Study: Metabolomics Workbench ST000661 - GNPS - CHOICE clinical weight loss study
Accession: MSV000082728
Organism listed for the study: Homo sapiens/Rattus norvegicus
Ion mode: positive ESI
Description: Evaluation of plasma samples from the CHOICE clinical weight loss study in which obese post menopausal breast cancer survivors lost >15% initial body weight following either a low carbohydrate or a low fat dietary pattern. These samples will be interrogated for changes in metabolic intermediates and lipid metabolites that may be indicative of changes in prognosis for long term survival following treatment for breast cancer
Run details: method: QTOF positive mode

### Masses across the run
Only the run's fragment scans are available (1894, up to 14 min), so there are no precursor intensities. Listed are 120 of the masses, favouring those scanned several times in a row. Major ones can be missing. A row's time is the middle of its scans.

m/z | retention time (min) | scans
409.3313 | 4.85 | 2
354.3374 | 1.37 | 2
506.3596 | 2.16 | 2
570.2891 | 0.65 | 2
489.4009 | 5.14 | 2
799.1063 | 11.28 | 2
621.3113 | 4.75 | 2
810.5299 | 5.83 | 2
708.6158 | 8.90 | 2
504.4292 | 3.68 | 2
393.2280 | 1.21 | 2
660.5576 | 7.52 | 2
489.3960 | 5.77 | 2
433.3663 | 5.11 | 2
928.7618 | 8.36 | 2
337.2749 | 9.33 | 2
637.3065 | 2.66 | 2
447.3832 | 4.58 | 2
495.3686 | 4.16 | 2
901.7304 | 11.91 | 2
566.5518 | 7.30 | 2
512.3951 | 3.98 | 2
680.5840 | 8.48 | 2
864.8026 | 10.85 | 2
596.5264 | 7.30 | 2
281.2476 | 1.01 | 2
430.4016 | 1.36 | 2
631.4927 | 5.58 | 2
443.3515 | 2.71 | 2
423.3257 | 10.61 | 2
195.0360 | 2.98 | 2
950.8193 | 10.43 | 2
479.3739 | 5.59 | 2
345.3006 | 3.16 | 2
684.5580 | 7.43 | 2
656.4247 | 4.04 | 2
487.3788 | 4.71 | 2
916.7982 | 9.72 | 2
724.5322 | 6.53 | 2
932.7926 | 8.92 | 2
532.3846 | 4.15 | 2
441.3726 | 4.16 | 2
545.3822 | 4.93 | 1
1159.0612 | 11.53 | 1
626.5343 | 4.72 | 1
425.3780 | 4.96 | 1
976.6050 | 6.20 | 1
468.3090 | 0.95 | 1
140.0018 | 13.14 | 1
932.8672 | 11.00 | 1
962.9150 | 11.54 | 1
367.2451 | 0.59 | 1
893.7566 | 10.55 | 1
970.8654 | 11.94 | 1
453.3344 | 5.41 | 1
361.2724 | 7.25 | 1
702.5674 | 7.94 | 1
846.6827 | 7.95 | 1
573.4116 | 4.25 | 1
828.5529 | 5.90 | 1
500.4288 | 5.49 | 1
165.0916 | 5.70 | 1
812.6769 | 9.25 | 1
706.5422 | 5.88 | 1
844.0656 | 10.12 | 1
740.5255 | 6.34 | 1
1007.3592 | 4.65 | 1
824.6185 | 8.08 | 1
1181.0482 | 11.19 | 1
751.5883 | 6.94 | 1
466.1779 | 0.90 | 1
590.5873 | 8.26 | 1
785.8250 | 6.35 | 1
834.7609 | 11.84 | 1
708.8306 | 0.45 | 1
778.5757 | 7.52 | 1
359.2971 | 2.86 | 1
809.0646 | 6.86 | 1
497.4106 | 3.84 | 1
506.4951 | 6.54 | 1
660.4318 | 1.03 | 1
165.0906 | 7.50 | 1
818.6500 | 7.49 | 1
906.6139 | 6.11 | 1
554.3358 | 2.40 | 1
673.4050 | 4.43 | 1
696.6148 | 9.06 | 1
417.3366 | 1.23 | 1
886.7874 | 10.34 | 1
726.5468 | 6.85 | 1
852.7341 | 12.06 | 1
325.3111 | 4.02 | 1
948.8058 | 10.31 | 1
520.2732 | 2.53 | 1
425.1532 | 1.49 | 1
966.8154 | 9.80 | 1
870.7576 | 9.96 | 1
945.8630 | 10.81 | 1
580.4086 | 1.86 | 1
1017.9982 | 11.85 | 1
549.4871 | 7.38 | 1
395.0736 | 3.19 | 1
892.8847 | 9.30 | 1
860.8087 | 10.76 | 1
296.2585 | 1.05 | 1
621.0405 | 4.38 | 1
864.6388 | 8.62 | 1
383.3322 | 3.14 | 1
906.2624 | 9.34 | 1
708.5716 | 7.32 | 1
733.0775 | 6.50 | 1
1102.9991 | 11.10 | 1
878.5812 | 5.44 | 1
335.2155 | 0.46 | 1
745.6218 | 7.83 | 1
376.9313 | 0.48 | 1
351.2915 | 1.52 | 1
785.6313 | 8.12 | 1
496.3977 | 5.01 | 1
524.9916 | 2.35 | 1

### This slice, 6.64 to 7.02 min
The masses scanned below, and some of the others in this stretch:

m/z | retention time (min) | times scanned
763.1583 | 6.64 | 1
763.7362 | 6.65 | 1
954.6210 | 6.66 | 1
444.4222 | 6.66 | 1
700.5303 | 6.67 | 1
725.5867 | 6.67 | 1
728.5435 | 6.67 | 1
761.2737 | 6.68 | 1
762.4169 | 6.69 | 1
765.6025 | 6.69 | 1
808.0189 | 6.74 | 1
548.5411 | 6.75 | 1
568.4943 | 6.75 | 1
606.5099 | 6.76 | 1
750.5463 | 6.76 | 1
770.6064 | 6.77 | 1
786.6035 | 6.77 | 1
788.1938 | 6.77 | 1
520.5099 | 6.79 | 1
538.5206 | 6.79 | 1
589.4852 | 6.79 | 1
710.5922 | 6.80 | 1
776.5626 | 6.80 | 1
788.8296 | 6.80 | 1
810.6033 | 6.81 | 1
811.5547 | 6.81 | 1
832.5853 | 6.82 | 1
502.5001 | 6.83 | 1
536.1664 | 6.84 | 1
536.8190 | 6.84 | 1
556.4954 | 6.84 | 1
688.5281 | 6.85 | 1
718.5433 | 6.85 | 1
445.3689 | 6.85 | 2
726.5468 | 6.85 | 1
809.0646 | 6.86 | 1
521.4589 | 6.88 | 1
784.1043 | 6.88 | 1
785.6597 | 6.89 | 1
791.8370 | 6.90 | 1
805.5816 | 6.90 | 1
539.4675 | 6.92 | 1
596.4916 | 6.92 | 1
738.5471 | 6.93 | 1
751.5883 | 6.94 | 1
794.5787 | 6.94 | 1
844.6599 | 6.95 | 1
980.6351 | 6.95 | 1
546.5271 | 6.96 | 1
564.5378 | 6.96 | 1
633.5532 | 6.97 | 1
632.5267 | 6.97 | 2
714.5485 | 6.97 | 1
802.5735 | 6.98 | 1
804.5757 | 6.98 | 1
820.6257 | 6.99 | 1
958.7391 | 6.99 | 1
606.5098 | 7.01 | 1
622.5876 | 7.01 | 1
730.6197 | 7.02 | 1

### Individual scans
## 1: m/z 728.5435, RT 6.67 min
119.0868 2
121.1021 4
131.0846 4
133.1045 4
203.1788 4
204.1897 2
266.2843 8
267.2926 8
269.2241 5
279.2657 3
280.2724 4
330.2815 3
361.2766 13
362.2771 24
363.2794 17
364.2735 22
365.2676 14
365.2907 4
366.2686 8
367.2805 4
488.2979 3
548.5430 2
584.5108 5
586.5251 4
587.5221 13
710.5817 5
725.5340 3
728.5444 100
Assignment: Losses from the precursor: C2H8NO4P to 587.5221. Fragments with one fitting formula: 121.1021 C9H13+, 119.0868 C9H11+. No formula scored well. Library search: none.

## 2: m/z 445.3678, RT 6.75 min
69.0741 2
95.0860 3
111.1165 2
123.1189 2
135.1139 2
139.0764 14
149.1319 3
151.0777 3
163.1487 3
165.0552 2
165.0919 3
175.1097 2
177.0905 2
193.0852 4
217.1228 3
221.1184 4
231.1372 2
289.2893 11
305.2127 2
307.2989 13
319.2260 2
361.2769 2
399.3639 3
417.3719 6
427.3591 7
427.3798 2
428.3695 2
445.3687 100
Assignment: The ion is C29H49O3+. Confidence 0.98.
Assigned peaks: m/z 95.0860 C7H11+ | m/z 111.1165 C8H15+ | m/z 139.0764 C8H11O2+ | m/z 149.1319 C11H17+ | m/z 163.1487 C12H19+ | m/z 165.0552 C9H9O3+ | m/z 165.0919 C10H13O2+ | m/z 177.0905 C11H13O2+ | m/z 193.0852 C11H13O3+ | m/z 217.1228 C14H17O2+ | m/z 221.1184 C13H17O3+ | m/z 231.1372 C15H19O2+ | m/z 289.2893 C21H37+ (C8H12O3 lost) | m/z 305.2127 C19H29O3+ (C10H20 lost) | m/z 307.2989 C21H39O+ (C8H10O2 lost) | m/z 319.2260 C20H31O3+ (C9H18 lost) | m/z 361.2769 C23H37O3+ (C6H12 lost) | m/z 399.3639 C28H47O+ (CH2O2 lost) | m/z 417.3719 C28H49O2+ (CO lost) | m/z 427.3591 C29H47O2+ (H2O lost) | m/z 445.3687 precursor

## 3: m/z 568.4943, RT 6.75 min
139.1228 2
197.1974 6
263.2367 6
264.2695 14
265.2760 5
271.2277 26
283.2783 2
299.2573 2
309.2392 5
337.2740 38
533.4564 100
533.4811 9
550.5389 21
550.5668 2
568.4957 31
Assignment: Fragments are those of a diacylglycerol. Mass fits DG 13:0_18:2, C34H62O5, as [M+NH4]+.
Assigned peaks: m/z 263.2367 C18H31O+ | m/z 264.2695 C18H34N+ | m/z 271.2277 C16H31O3+ | m/z 337.2740 C21H37O3+ | m/z 533.4564 C34H61O4+ (H2O + NH3 lost) | m/z 568.4957 precursor

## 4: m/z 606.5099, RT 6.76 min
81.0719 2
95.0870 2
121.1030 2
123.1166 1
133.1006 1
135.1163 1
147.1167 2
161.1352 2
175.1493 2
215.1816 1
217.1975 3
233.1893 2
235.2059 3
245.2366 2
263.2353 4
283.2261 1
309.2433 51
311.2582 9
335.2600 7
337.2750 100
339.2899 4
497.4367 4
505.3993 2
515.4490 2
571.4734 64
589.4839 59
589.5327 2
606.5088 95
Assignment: Level 3: DG 16:2_18:2 | C37H64O5 | [M+NH4]+.
Assigned peaks: m/z 309.2433 C19H33O3+ | m/z 311.2582 C19H35O3+ | m/z 335.2600 C21H35O3+ | m/z 337.2750 C21H37O3+ | m/z 339.2899 C21H39O3+ | m/z 497.4367 C34H57O2+ | m/z 571.4734 C37H63O4+ (H2O + NH3 lost) | m/z 589.4839 C37H65O5+ (NH3 lost) | m/z 606.5088 precursor

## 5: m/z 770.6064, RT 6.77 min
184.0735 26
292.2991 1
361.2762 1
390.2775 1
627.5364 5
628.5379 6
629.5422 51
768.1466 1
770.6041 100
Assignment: [M+H]+ of PC O-36:3, C44H84NO7P (rule-based lipid annotation).
Assigned peaks: m/z 184.0735 C5H15NO4P+ | m/z 627.5364 C41H71O4+ | m/z 770.6041 precursor

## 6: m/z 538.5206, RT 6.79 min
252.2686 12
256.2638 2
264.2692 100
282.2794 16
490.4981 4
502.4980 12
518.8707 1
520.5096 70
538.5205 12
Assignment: Cer 18:1;O2/16:0, C34H67NO3, [M+H]+; ceramide by its class-specific fragments. Double-bond positions are not determined.
Assigned peaks: m/z 252.2686 C17H34N+ | m/z 264.2692 C18H34N+ | m/z 282.2794 C18H36NO+ | m/z 502.4980 C34H64NO+ (2 H2O lost) | m/z 520.5096 C34H66NO2+ (H2O lost) | m/z 538.5205 precursor

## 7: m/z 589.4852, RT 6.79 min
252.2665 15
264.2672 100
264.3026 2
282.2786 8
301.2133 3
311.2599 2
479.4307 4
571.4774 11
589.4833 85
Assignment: Elutes with scan 4, and together they fit one molecule, C37H64O5, as [M+NH4]+ there and [M+H]+ here. The ion is then C37H65O5+.

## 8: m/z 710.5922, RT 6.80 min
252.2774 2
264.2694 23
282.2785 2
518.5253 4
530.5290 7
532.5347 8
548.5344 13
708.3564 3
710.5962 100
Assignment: Best ion formula, uncertain: C42H80NO7+. This scan alone may not settle the call. Confidence 0.78.
Assigned peaks: m/z 264.2694 C18H34N+ | m/z 282.2785 C18H36NO+ | m/z 530.5290 C36H68NO+ (C6H12O6 lost) | m/z 548.5344 C40H68+• | m/z 710.5962 precursor

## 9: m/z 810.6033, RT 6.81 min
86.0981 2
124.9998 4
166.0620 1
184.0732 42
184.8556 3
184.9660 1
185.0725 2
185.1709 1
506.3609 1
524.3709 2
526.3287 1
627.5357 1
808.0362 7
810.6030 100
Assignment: [M+H]+ of PC 38:4, C46H84NO8P (rule-based lipid annotation).
Assigned peaks: m/z 124.9998 C2H6O4P+ | m/z 184.0732 C5H15NO4P+ | m/z 524.3709 C26H55NO7P+ | m/z 810.6030 precursor

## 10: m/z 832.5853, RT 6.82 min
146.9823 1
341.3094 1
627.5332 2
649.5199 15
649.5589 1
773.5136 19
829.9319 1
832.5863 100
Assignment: Appears at about the same time as scan 9, and the two masses fit one molecule, C46H84NO8P, as [M+H]+ there and [M+Na]+ here. The ion is then C46H84NNaO8P+.
Assigned peaks: m/z 146.9823 C2H5NaO4P+ | m/z 773.5136 C43H75NaO8P+ (C3H9N lost) | m/z 832.5863 precursor

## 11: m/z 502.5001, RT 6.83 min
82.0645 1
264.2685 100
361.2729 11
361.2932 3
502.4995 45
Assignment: Comes out with scan 6, and together they fit one molecule, C34H67NO3, as [M+H]+ there and [M+H-2H2O]+ here. The ion is then C34H64NO+.
Assigned peaks: m/z 264.2685 C18H34N+ | m/z 502.4995 precursor

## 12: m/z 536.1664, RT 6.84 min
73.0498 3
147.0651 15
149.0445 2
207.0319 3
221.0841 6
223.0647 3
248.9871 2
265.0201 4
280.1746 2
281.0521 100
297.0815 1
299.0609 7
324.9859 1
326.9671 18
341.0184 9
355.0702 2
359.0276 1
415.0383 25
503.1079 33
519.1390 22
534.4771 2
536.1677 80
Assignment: Likely siloxane background ion. Confidence 0.95.

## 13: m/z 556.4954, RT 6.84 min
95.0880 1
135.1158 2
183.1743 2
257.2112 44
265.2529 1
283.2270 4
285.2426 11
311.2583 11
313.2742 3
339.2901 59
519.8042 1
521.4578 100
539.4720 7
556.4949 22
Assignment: diacylglycerol; DG 12:0_18:1; C33H62O5; [M+NH4]+.
Assigned peaks: m/z 257.2112 C15H29O3+ | m/z 285.2426 C17H33O3+ | m/z 311.2583 C19H35O3+ | m/z 339.2901 C21H39O3+ | m/z 521.4578 C33H61O4+ (H2O + NH3 lost) | m/z 556.4949 precursor

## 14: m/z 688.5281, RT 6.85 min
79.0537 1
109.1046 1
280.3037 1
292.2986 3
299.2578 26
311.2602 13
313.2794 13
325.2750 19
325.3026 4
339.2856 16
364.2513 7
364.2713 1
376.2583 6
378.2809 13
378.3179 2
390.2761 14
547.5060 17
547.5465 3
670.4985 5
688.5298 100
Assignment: Likely formula C38H74NO7P ([M+H]+, ion C38H75NO7P+). Confidence 0.96.
Assigned peaks: m/z 292.2986 C20H38N+ | m/z 299.2578 C18H35O3+ | m/z 311.2602 C19H35O3+ | m/z 325.2750 C20H37O3+ | m/z 364.2513 C21H34NO4+ | m/z 378.2809 C26H36NO+ | m/z 378.3179 C27H40N+ | m/z 390.2761 C20H41NO4P+ | m/z 547.5060 C36H67O3+ (C2H8NO4P lost) | m/z 547.5465 C37H71O2+ (CH4NO5P lost) | m/z 670.4985 C38H71O7P+• | m/z 688.5298 precursor

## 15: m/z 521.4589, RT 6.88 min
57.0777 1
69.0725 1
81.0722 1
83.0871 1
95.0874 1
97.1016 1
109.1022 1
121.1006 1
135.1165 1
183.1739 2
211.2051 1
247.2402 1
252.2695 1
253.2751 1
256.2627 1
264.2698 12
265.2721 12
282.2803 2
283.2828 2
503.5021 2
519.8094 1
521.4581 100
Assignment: The ion is C33H61O4+. This ion alone may not settle the call.

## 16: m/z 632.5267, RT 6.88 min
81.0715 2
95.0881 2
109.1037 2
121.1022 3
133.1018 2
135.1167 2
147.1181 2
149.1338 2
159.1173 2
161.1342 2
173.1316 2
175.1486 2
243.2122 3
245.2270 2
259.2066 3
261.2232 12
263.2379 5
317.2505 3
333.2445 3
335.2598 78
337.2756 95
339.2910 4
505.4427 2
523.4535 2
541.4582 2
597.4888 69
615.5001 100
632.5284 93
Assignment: Level 3: DG 18:2_18:3 | C39H66O5 | [M+NH4]+.
Assigned peaks: m/z 261.2232 C18H29O+ | m/z 263.2379 C18H31O+ | m/z 335.2598 C21H35O3+ | m/z 337.2756 C21H37O3+ | m/z 339.2910 C21H39O3+ | m/z 597.4888 C39H65O4+ (H2O + NH3 lost) | m/z 615.5001 C39H67O5+ (NH3 lost) | m/z 632.5284 precursor

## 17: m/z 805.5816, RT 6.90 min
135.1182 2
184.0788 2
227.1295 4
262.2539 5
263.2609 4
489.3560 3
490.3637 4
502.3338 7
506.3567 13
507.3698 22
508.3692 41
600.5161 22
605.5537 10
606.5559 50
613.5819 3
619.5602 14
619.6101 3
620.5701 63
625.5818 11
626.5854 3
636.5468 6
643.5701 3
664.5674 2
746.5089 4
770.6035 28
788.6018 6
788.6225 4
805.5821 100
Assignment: Likely the lipid PS 37:1 (C43H82NO10P, [M+H]+). The selected precursor is its M+1 isotope peak. Confidence 0.89.

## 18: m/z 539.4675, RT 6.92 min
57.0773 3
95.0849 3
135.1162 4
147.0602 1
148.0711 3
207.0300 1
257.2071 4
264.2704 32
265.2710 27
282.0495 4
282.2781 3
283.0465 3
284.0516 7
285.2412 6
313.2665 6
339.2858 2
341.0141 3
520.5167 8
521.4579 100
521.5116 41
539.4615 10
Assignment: Appears at about the same time as scan 13, and together they fit one molecule, C33H62O5, as [M+NH4]+ there and [M+H]+ here. That would make the ion C33H63O5+.

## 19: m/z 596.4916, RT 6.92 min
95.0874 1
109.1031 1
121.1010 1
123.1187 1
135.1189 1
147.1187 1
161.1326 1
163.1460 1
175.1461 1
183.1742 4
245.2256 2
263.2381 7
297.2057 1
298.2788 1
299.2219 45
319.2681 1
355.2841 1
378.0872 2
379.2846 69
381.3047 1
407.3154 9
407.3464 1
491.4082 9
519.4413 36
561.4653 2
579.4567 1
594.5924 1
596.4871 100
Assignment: Best ion formula, uncertain: C35H66NO6+.
Assigned peaks: m/z 183.1742 C12H23O+ | m/z 263.2381 C18H31O+ | m/z 299.2219 C17H31O4+ | m/z 379.2846 C23H39O4+ | m/z 407.3154 C25H43O4+ (C10H23NO2 lost) | m/z 491.4082 C31H55O4+ (C4H11NO2 lost) | m/z 519.4413 C33H59O4+ (C2H7NO2 lost) | m/z 596.4871 precursor

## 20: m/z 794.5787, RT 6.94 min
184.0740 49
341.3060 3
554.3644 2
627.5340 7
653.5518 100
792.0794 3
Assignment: Best ion formula, uncertain: C45H81NO8P+. Confidence 0.89. Likely class: Glycerophospholipids.
Assigned peaks: m/z 184.0740 C5H15NO4P+ | m/z 627.5340 C41H71O4+ (C4H10NO4P lost) | m/z 653.5518 C43H73O4+ (C2H8NO4P lost)

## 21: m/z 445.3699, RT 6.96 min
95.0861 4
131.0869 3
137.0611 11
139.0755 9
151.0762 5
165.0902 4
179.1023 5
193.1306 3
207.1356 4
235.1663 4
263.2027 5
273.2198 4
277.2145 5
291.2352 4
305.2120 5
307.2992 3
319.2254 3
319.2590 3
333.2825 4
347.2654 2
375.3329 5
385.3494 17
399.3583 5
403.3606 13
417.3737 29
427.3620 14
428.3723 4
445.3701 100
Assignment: The ion is C29H49O3+. Confidence 0.97.
Candidates for C29H48O3 [M+H]+, with the chance of each: 10% CC(=O)Oc1cc(C)c2c(c1)CCC(C)(CCCC(C)CCCC(C)CCCC(C)C)O2 | 4% CC(=CCC1=C(C)C(=O)C2(C)OC2(C)C1=O)CCCC(C)CCCC(C)CCCC(C)C | 86% other
Assigned peaks: m/z 95.0861 C7H11+ | m/z 139.0755 C8H11O2+ | m/z 151.0762 C9H11O2+ | m/z 165.0902 C10H13O2+ | m/z 263.2027 C17H27O2+ (C12H22O lost) | m/z 305.2120 C19H29O3+ (C10H20 lost) | m/z 307.2992 C21H39O+ (C8H10O2 lost) | m/z 319.2254 C20H31O3+ (C9H18 lost) | m/z 385.3494 C27H45O+ (C2H4O2 lost) | m/z 403.3606 C27H47O2+ (C2H2O lost) | m/z 417.3737 C28H49O2+ (CO lost) | m/z 445.3701 precursor

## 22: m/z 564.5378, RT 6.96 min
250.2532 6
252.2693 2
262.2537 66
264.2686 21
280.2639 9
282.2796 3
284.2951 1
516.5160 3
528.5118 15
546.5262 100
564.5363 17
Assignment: Tentatively the lipid Cer 36:2;O2 (C36H69NO3, [M+H]+). Confidence 0.58.
Assigned peaks: m/z 250.2532 C17H32N+ | m/z 262.2537 C18H32N+ | m/z 264.2686 C18H34N+ | m/z 280.2639 C18H34NO+ | m/z 528.5118 C36H66NO+ (2 H2O lost) | m/z 546.5262 C36H68NO2+ (H2O lost) | m/z 564.5363 precursor

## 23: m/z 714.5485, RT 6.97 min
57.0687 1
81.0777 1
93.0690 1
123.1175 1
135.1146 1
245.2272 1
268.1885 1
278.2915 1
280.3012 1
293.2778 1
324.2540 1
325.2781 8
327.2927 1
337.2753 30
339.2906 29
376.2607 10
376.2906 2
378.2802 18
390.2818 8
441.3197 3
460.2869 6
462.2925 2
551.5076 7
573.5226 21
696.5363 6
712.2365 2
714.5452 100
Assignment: Likely formula C40H76NO7P ([M+H]+, ion C40H77NO7P+). Confidence 0.96.
Assigned peaks: m/z 325.2781 C23H35N+• | m/z 337.2753 C21H37O3+ | m/z 339.2906 C21H39O3+ | m/z 376.2607 C19H39NO4P+ | m/z 390.2818 C27H36NO+ | m/z 573.5226 C38H69O3+ (C2H8NO4P lost) | m/z 696.5363 C40H75NO6P+ (H2O lost) | m/z 714.5452 precursor

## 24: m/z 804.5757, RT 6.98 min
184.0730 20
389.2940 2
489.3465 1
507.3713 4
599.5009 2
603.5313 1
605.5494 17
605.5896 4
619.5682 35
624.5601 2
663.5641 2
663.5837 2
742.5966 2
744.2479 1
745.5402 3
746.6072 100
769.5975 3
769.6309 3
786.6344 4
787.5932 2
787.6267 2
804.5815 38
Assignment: [M+H]+ of PS 37:1, C43H82NO10P (rule-based lipid annotation).
Assigned peaks: m/z 507.3713 C30H51O6+ | m/z 605.5494 C39H73O4+ (C4H10NO6P lost) | m/z 619.5682 C40H75O4+ (C3H8NO6P lost) | m/z 804.5815 precursor

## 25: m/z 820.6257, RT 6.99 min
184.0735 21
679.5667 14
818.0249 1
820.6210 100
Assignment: Likely formula C48H86NO7P ([M+H]+, ion C48H87NO7P+). Confidence 0.82.
Assigned peaks: m/z 184.0735 C5H15NO4P+ | m/z 820.6210 precursor

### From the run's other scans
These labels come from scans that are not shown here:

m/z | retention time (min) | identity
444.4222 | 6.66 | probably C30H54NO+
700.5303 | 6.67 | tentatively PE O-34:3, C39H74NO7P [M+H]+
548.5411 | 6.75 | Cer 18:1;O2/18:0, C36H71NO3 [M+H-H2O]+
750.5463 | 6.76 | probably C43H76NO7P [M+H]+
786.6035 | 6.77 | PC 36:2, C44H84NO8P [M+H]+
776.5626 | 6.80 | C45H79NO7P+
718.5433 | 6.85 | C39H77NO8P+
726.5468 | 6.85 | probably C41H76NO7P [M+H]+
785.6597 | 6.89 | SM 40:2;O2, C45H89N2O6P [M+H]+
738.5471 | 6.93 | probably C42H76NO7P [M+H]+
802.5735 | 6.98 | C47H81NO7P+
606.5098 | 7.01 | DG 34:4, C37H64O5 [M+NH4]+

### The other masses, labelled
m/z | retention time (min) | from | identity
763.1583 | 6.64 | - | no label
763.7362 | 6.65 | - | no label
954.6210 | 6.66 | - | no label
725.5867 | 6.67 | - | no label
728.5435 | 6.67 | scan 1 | no label
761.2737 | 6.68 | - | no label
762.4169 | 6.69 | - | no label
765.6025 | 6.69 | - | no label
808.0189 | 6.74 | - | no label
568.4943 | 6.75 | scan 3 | DG 13:0_18:2, C34H62O5 [M+NH4]+
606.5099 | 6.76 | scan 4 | DG 16:2_18:2, C37H64O5 [M+NH4]+
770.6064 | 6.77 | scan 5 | PC O-36:3, C44H84NO7P [M+H]+
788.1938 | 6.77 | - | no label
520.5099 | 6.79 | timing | probably [M+H-H2O]+ of the molecule that gives 538.5206 (Cer 18:1;O2/16:0)
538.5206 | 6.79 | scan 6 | Cer 18:1;O2/16:0, C34H67NO3 [M+H]+
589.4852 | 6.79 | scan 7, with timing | probably [M+H]+ of the molecule that gives 606.5099 (DG 16:2_18:2)
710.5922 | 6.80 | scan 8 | tentatively C42H80NO7+
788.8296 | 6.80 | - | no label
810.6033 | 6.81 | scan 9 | PC 38:4, C46H84NO8P [M+H]+
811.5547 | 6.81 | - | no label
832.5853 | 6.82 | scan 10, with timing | probably [M+Na]+ of the molecule that gives 810.6033 (PC 38:4)
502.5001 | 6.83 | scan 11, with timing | probably [M+H-2H2O]+ of the molecule that gives 538.5206 (Cer 18:1;O2/16:0)
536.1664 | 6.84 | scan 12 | probably a siloxane background ion
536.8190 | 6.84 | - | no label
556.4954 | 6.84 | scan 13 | DG 12:0_18:1, C33H62O5 [M+NH4]+
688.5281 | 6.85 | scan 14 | probably C38H74NO7P [M+H]+
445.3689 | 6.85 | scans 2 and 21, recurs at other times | C29H49O3+ (perhaps background, or a peak's tail)
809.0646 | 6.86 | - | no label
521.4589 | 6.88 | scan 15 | probably C33H61O4+
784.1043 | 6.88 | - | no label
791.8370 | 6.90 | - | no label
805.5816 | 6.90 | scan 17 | perhaps an isotope peak of C43H83NO10P+
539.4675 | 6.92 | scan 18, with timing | probably [M+H]+ of the molecule that gives 556.4954 (DG 12:0_18:1)
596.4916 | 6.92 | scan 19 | tentatively C35H66NO6+
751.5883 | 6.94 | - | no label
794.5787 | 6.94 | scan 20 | tentatively C45H81NO8P+
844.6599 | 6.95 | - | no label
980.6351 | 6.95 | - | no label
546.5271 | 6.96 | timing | probably [M+H-H2O]+ of the molecule that gives 564.5378 (tentatively Cer 36:2;O2)
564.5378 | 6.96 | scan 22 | tentatively Cer 36:2;O2, C36H69NO3 [M+H]+
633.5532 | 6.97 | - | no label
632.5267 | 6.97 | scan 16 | DG 18:2_18:3, C39H66O5 [M+NH4]+
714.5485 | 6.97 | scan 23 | probably C40H76NO7P [M+H]+
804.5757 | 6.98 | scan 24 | PS 37:1, C43H82NO10P [M+H]+
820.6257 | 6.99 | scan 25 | probably C48H86NO7P [M+H]+
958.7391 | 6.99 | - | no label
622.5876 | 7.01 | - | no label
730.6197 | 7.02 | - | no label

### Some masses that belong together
- At 6.76 min, 2 masses probably come from one molecule, DG 16:2_18:2 (C37H64O5): 606.5099 [M+NH4]+ and 589.4852 [M+H]+.
- At 6.79 min, 3 masses probably come from one molecule, Cer 18:1;O2/16:0 (C34H67NO3): 538.5206 [M+H]+, 520.5099 [M+H-H2O]+ and 502.5001 [M+H-2H2O]+.
- At 6.81 min, 2 masses probably come from one molecule, PC 38:4 (C46H84NO8P): 810.6033 [M+H]+ and 832.5853 [M+Na]+.
- At 6.84 min, 2 masses probably come from one molecule, DG 12:0_18:1 (C33H62O5): 556.4954 [M+NH4]+ and 539.4675 [M+H]+.
- At 6.96 min, 2 masses probably come from one molecule, tentatively Cer 36:2;O2 (C36H69NO3): 564.5378 [M+H]+ and 546.5271 [M+H-H2O]+.